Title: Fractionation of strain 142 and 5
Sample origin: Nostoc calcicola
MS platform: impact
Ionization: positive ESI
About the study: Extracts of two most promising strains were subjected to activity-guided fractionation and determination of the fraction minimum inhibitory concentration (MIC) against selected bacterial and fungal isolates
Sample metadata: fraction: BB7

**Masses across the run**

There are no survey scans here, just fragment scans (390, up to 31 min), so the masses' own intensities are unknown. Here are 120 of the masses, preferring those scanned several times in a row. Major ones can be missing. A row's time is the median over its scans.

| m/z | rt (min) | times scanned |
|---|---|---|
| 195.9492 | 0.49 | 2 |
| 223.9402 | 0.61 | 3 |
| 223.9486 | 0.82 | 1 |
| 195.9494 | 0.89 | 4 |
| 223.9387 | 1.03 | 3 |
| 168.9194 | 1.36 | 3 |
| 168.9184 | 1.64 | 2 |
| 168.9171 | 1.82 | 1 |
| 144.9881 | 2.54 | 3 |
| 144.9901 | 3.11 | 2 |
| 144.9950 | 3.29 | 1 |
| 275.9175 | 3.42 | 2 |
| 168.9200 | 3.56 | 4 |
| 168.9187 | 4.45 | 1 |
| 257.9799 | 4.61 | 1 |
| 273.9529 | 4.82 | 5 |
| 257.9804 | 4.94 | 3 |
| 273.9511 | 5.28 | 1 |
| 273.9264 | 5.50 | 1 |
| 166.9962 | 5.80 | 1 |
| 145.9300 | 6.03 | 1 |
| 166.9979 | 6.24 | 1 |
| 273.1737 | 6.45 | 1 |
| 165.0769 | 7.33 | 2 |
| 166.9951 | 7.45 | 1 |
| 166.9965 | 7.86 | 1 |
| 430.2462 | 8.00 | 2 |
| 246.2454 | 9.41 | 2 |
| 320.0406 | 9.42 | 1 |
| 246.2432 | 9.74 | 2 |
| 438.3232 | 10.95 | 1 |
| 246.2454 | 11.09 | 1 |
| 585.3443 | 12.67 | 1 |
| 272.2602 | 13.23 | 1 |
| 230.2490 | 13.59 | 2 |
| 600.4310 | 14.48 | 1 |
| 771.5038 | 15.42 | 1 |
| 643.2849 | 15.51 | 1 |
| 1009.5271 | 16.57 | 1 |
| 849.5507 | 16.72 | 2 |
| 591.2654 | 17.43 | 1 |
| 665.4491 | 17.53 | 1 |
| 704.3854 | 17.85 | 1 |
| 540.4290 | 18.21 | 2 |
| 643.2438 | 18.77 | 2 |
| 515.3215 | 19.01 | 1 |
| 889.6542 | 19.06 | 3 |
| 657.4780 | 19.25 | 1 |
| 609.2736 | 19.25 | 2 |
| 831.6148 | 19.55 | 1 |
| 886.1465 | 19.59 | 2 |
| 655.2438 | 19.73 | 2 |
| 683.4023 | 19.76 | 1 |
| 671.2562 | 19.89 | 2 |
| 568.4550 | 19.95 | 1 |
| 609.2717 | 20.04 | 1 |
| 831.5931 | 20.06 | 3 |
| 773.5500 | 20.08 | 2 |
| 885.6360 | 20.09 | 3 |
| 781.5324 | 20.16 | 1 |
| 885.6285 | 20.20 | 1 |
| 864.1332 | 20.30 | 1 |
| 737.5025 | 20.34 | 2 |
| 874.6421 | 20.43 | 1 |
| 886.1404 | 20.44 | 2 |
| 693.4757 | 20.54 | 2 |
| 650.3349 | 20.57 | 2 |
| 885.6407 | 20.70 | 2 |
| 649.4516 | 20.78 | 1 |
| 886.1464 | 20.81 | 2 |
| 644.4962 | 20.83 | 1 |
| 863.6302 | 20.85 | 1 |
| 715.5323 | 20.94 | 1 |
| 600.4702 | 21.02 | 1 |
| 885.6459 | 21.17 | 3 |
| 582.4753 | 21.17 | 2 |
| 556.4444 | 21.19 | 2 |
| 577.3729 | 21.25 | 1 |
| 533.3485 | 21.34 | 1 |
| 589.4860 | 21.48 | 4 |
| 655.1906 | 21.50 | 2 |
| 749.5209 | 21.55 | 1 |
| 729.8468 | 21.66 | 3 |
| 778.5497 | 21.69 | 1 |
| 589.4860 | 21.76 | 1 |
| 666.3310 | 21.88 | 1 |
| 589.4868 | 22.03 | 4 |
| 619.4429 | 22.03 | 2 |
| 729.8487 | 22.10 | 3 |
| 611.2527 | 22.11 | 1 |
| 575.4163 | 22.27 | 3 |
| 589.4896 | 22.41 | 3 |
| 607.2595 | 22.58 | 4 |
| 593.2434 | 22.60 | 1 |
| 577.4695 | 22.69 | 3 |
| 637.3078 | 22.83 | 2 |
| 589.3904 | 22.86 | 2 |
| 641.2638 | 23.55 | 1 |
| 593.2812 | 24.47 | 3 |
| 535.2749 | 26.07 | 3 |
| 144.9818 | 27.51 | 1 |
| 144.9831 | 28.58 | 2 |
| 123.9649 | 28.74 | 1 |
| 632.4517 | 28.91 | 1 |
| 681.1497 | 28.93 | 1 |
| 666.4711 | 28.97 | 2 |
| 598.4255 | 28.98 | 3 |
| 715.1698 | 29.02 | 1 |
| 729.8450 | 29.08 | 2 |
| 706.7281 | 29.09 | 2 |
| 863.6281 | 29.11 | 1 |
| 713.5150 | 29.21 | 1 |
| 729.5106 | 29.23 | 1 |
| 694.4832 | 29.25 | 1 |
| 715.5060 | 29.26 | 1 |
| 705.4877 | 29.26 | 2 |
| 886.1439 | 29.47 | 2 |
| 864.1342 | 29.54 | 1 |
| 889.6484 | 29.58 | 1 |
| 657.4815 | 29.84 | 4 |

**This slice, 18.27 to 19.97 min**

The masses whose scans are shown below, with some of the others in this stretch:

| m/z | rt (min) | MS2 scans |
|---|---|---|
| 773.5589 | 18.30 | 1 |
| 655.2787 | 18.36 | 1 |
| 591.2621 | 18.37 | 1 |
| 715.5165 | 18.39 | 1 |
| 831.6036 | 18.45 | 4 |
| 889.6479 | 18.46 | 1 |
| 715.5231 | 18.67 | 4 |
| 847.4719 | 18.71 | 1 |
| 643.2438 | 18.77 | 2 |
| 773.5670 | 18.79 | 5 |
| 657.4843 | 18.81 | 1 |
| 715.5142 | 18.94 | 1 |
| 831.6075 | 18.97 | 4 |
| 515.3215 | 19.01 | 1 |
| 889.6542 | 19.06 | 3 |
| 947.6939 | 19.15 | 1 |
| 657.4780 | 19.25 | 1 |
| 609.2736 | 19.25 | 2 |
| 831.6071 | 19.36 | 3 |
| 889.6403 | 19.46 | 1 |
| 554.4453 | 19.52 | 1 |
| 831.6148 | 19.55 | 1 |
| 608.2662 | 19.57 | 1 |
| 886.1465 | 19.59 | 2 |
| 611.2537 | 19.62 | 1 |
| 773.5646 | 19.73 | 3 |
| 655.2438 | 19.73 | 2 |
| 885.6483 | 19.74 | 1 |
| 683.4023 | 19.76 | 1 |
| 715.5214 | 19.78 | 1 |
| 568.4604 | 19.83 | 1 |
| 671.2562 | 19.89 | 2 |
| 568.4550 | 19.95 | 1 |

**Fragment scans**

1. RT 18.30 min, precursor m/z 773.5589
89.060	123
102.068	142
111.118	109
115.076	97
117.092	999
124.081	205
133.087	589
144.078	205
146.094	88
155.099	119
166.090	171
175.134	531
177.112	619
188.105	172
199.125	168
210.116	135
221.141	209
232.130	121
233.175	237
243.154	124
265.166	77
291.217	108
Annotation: Tentative composition C39H81O14+. A better scan would help confirm this. Confidence 0.71.
Assigned peaks:
m/z 89.060 C4H9O2+
m/z 111.118 C8H15+
m/z 115.076 C6H11O2+
m/z 117.092 C6H13O2+
m/z 265.166 C12H25O6+
m/z 291.217 C15H31O5+

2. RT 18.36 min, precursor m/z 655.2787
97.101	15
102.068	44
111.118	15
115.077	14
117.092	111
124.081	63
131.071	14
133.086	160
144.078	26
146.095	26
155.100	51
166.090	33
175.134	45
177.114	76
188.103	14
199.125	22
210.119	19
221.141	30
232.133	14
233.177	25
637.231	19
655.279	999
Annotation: By mass alone: 111.118 C8H15+, 97.101 C7H13+.

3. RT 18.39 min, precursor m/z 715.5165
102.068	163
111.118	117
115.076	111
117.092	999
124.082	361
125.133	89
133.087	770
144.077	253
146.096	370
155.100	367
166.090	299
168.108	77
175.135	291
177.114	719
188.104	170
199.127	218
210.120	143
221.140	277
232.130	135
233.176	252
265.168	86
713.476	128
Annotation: Tentative composition C36H75O13+. Confidence 0.58.
Assigned peaks:
m/z 111.118 C8H15+
m/z 115.076 C6H11O2+
m/z 117.092 C6H13O2+
m/z 125.133 C9H17+
m/z 265.168 C12H25O6+

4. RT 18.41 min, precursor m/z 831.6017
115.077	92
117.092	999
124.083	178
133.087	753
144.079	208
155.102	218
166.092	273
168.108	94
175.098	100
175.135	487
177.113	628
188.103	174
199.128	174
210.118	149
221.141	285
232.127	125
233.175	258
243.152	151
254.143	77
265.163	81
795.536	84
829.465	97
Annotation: Tentative composition C42H87O15+. A better scan would help confirm this. Confidence 0.64.
Assigned peaks:
m/z 115.077 C6H11O2+
m/z 117.092 C6H13O2+
m/z 175.098 C8H15O4+
m/z 265.163 C19H21O+
Chance of each structure for C42H86O15 [M+H]+:
CC(O)COC(C)COC(C)COC(C)COC(C)COC(C)COC(C)COC(C)COC(C)COC(C)COC(C)COC(C)COC(C)COC(C)CO 0.10
none of these 0.90

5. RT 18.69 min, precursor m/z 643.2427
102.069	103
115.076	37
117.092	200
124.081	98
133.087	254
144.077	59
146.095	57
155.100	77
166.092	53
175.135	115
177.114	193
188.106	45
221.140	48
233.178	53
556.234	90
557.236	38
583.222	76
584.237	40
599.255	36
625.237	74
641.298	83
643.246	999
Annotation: Neutral losses: H2O to 625.237, CO2 to 599.255, C2H4O2 to 583.222.

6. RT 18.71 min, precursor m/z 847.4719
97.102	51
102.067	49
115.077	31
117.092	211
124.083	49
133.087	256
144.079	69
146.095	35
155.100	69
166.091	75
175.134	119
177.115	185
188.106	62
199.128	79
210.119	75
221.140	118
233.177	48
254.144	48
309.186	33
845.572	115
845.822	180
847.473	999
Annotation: By mass alone: 97.102 C7H13+.

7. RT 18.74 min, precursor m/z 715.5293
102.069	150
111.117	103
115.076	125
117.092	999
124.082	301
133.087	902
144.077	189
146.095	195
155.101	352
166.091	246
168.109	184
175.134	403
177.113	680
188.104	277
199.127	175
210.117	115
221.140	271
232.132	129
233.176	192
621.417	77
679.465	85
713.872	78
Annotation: Ion C36H75O13+, likely [M+H]+ of C36H74O13; structure open. Confidence 0.94.
Assigned peaks:
m/z 111.117 C8H15+
m/z 115.076 C6H11O2+
m/z 117.092 C6H13O2+

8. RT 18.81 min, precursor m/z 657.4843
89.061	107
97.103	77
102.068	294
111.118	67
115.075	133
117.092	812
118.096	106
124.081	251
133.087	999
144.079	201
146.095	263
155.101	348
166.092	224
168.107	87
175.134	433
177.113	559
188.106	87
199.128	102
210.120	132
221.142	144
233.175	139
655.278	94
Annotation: By mass alone: 111.118 C8H15+, 97.103 C7H13+, 89.061 C4H9O2+.

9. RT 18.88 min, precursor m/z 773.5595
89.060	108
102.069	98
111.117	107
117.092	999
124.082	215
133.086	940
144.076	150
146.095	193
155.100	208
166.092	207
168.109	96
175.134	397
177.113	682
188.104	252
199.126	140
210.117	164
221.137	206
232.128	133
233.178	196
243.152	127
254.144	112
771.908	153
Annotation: Tentative composition C39H81O14+. A better scan would help confirm this. Confidence 0.72.
Assigned peaks:
m/z 89.060 C4H9O2+
m/z 111.117 C8H15+
m/z 117.092 C6H13O2+

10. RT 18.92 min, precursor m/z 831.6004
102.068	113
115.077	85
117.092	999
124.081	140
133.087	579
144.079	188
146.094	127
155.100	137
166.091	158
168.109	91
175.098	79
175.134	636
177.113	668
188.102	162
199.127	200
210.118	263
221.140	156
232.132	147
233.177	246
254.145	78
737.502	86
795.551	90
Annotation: Tentative composition C42H87O15+. A better scan would help confirm this. Confidence 0.66.
Assigned peaks:
m/z 115.077 C6H11O2+
m/z 117.092 C6H13O2+
m/z 175.098 C8H15O4+
Chance of each structure for C42H86O15 [M+H]+:
CC(O)COC(C)COC(C)COC(C)COC(C)COC(C)COC(C)COC(C)COC(C)COC(C)COC(C)COC(C)COC(C)COC(C)CO 0.11
none of these 0.89

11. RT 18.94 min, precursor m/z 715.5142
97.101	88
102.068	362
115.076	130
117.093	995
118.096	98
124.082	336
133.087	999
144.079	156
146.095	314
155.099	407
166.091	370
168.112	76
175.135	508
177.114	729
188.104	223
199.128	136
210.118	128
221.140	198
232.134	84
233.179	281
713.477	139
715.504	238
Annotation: By mass alone: 97.101 C7H13+.

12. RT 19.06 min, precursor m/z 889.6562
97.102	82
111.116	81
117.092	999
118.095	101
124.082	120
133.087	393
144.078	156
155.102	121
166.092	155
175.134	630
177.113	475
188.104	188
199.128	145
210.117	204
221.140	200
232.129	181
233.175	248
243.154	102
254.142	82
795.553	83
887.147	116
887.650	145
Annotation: Ion C45H93O16+, likely [M+H]+ of C45H92O16; structure open. Confidence 0.91.
Assigned peaks:
m/z 97.102 C7H13+
m/z 111.116 C8H15+
m/z 117.092 C6H13O2+
Chance of each structure for C45H92O16 [M+H]+:
CC(O)COC(C)COC(C)COC(C)COC(C)COC(C)COC(C)COC(C)COC(C)COC(C)COC(C)COC(C)COC(C)COC(C)COC(C)CO 0.36
none of these 0.64

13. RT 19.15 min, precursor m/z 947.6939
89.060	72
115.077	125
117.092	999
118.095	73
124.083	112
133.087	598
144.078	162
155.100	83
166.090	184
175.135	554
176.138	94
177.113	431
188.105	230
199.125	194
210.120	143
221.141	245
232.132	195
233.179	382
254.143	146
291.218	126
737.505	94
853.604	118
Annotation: By mass alone: 89.060 C4H9O2+.

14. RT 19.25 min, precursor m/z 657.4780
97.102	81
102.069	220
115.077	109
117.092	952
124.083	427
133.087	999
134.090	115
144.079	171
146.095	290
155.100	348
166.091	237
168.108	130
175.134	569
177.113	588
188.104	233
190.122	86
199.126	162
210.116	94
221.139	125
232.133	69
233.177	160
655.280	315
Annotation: Tentative composition C33H69O12+. This spectrum alone may not be enough to confirm it. Confidence 0.65.
Assigned peaks:
m/z 97.102 C7H13+
m/z 115.077 C6H11O2+
m/z 117.092 C6H13O2+
Chance of each structure for C33H68O12 [M+H]+:
PPG (11), CC(O)COC(C)COC(C)COC(C)COC(C)COC(C)COC(C)COC(C)COC(C)COC(C)COC(C)CO 0.51
none of these 0.49

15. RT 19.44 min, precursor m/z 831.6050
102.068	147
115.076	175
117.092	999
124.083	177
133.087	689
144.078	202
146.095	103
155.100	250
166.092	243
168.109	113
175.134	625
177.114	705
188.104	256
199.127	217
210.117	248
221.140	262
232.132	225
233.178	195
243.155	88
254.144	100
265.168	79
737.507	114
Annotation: Tentative composition C42H87O15+. A better scan would help confirm this. Confidence 0.73.
Assigned peaks:
m/z 115.076 C6H11O2+
m/z 117.092 C6H13O2+
m/z 265.168 C12H25O6+
Chance of each structure for C42H86O15 [M+H]+:
CC(O)COC(C)COC(C)COC(C)COC(C)COC(C)COC(C)COC(C)COC(C)COC(C)COC(C)COC(C)COC(C)COC(C)CO 0.11
none of these 0.89

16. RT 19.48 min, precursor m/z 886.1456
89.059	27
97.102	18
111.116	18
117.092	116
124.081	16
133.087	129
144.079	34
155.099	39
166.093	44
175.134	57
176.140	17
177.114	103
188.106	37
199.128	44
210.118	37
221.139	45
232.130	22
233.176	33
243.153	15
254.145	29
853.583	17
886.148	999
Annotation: By mass alone: 111.116 C8H15+, 97.102 C7H13+, 89.059 C4H9O2+. Commonly read as 89.059 (polyethylene glycol unit), though other structures fit.

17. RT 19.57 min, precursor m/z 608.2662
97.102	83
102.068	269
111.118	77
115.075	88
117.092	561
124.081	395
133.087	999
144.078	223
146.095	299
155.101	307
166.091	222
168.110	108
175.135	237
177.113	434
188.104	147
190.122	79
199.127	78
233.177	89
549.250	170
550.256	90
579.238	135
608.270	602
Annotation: By mass alone: 111.118 C8H15+, 97.102 C7H13+.

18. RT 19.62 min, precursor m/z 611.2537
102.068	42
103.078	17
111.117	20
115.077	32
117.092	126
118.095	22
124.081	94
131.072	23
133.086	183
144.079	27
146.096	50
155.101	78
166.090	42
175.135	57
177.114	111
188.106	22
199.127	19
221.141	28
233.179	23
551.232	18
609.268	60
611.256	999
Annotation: By mass alone: 111.117 C8H15+, 103.078 C5H11O2+.

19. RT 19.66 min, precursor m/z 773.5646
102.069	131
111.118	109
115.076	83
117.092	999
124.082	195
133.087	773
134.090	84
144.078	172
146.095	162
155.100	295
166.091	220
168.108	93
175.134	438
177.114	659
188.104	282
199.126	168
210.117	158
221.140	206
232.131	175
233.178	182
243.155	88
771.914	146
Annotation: Ion C39H81O14+, likely [M+H]+ of C39H80O14; structure open. Confidence 0.79.
Assigned peaks:
m/z 111.118 C8H15+
m/z 115.076 C6H11O2+
m/z 117.092 C6H13O2+

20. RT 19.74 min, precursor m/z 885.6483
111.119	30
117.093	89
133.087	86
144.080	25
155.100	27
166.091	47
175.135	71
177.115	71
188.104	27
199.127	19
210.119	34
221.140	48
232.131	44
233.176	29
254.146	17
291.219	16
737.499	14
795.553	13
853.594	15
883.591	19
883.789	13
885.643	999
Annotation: By mass alone: 111.119 C8H15+.

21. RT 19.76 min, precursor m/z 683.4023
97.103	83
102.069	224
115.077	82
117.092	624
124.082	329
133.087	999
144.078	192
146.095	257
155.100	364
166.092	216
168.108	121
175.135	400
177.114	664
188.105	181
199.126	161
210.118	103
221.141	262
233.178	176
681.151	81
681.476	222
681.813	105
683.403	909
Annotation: Tentative composition C31H64KO13+. Confidence 0.51.
Assigned peaks:
m/z 97.103 C7H13+
m/z 115.077 C6H11O2+
m/z 117.092 C6H13O2+
m/z 683.403 precursor
Chance of each structure for C31H64O13 [M+K]+:
CC(CO)OCC(C)OCC(C)OCC(C)OCC(C)OCC(C)OCC(C)OCCOCCOCCOCCOCCO (in silico) 0.08
CC(O)COC(C)COC(C)COC(C)COC(C)COC(C)COC(C)COCCOCCOCCOCCOCCO (in silico) 0.03
none of these 0.89

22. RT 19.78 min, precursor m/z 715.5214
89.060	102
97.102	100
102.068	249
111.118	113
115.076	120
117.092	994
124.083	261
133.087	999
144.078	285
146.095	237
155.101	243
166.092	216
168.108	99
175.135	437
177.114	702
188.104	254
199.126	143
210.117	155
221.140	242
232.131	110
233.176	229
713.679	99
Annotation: Tentative composition C36H75O13+. Confidence 0.58.
Assigned peaks:
m/z 89.060 C4H9O2+
m/z 97.102 C7H13+
m/z 111.118 C8H15+
m/z 115.076 C6H11O2+
m/z 117.092 C6H13O2+

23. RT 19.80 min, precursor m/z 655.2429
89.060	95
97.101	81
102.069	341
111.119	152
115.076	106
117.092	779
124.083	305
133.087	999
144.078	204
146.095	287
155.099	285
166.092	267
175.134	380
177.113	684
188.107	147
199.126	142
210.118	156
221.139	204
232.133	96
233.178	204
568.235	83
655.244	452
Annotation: By mass alone: 111.119 C8H15+, 97.101 C7H13+, 89.060 C4H9O2+.

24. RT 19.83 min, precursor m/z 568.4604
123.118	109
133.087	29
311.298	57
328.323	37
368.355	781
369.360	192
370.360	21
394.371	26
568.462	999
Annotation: Ion C33H62NO6+, likely [M+H]+ of C33H61NO6; structure open. Confidence 0.84.
Assigned peaks:
m/z 123.118 C9H15+
m/z 311.298 C20H39O2+
m/z 328.323 C20H42NO2+
m/z 368.355 C23H46NO2+
m/z 568.462 precursor
Chance of each structure for C33H61NO6 [M+H]+:
CCCCCCCCCCCCCCCCCC(=O)OCCN1C(C)(C)CC(OC(=O)CCC(=O)O)CC1(C)C (in silico) 0.21
none of these 0.79

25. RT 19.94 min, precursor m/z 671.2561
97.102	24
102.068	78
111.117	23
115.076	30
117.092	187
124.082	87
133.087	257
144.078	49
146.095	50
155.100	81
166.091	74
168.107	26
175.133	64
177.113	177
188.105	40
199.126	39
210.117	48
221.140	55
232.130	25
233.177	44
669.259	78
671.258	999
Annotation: By mass alone: 111.117 C8H15+, 97.102 C7H13+.

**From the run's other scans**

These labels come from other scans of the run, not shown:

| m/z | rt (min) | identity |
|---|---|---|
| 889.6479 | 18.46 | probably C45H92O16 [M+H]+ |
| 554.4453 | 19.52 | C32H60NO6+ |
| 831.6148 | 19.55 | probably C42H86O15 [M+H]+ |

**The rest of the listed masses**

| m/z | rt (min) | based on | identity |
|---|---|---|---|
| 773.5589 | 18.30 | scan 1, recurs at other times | tentatively C39H81O14+ (perhaps background, or a peak's tail) |
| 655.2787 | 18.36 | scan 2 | unassigned |
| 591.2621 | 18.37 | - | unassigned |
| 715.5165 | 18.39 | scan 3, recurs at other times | tentatively C36H75O13+ (perhaps background, or a peak's tail) |
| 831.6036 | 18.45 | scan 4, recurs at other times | tentatively C42H87O15+ (perhaps background, or a peak's tail) |
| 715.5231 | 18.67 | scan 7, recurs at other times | probably C36H74O13 [M+H]+ (perhaps background, or a peak's tail) |
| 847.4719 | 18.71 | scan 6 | unassigned |
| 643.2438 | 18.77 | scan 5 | unassigned |
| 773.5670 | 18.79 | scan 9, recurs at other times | tentatively C39H81O14+ (perhaps background, or a peak's tail) |
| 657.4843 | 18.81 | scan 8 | unassigned |
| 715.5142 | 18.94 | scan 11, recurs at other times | unassigned (perhaps background, or a peak's tail) |
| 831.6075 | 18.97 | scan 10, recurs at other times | tentatively C42H87O15+ (perhaps background, or a peak's tail) |
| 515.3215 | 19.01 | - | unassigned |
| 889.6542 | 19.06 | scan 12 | probably C45H92O16 [M+H]+ |
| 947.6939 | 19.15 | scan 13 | unassigned |
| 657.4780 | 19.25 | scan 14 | tentatively C33H69O12+ |
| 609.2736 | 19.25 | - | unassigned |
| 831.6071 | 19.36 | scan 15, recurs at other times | tentatively C42H87O15+ (perhaps background, or a peak's tail) |
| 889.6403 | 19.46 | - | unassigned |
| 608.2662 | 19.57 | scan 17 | unassigned |
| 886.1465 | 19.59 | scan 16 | unassigned |
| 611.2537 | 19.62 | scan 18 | unassigned |
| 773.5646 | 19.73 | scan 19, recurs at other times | probably C39H80O14 [M+H]+ (perhaps background, or a peak's tail) |
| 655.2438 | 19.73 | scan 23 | unassigned |
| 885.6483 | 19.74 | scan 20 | unassigned |
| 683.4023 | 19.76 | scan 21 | tentatively C31H64KO13+ |
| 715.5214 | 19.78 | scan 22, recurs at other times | tentatively C36H75O13+ (perhaps background, or a peak's tail) |
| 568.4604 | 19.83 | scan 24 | probably C33H61NO6 [M+H]+ |
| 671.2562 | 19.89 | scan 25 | unassigned |
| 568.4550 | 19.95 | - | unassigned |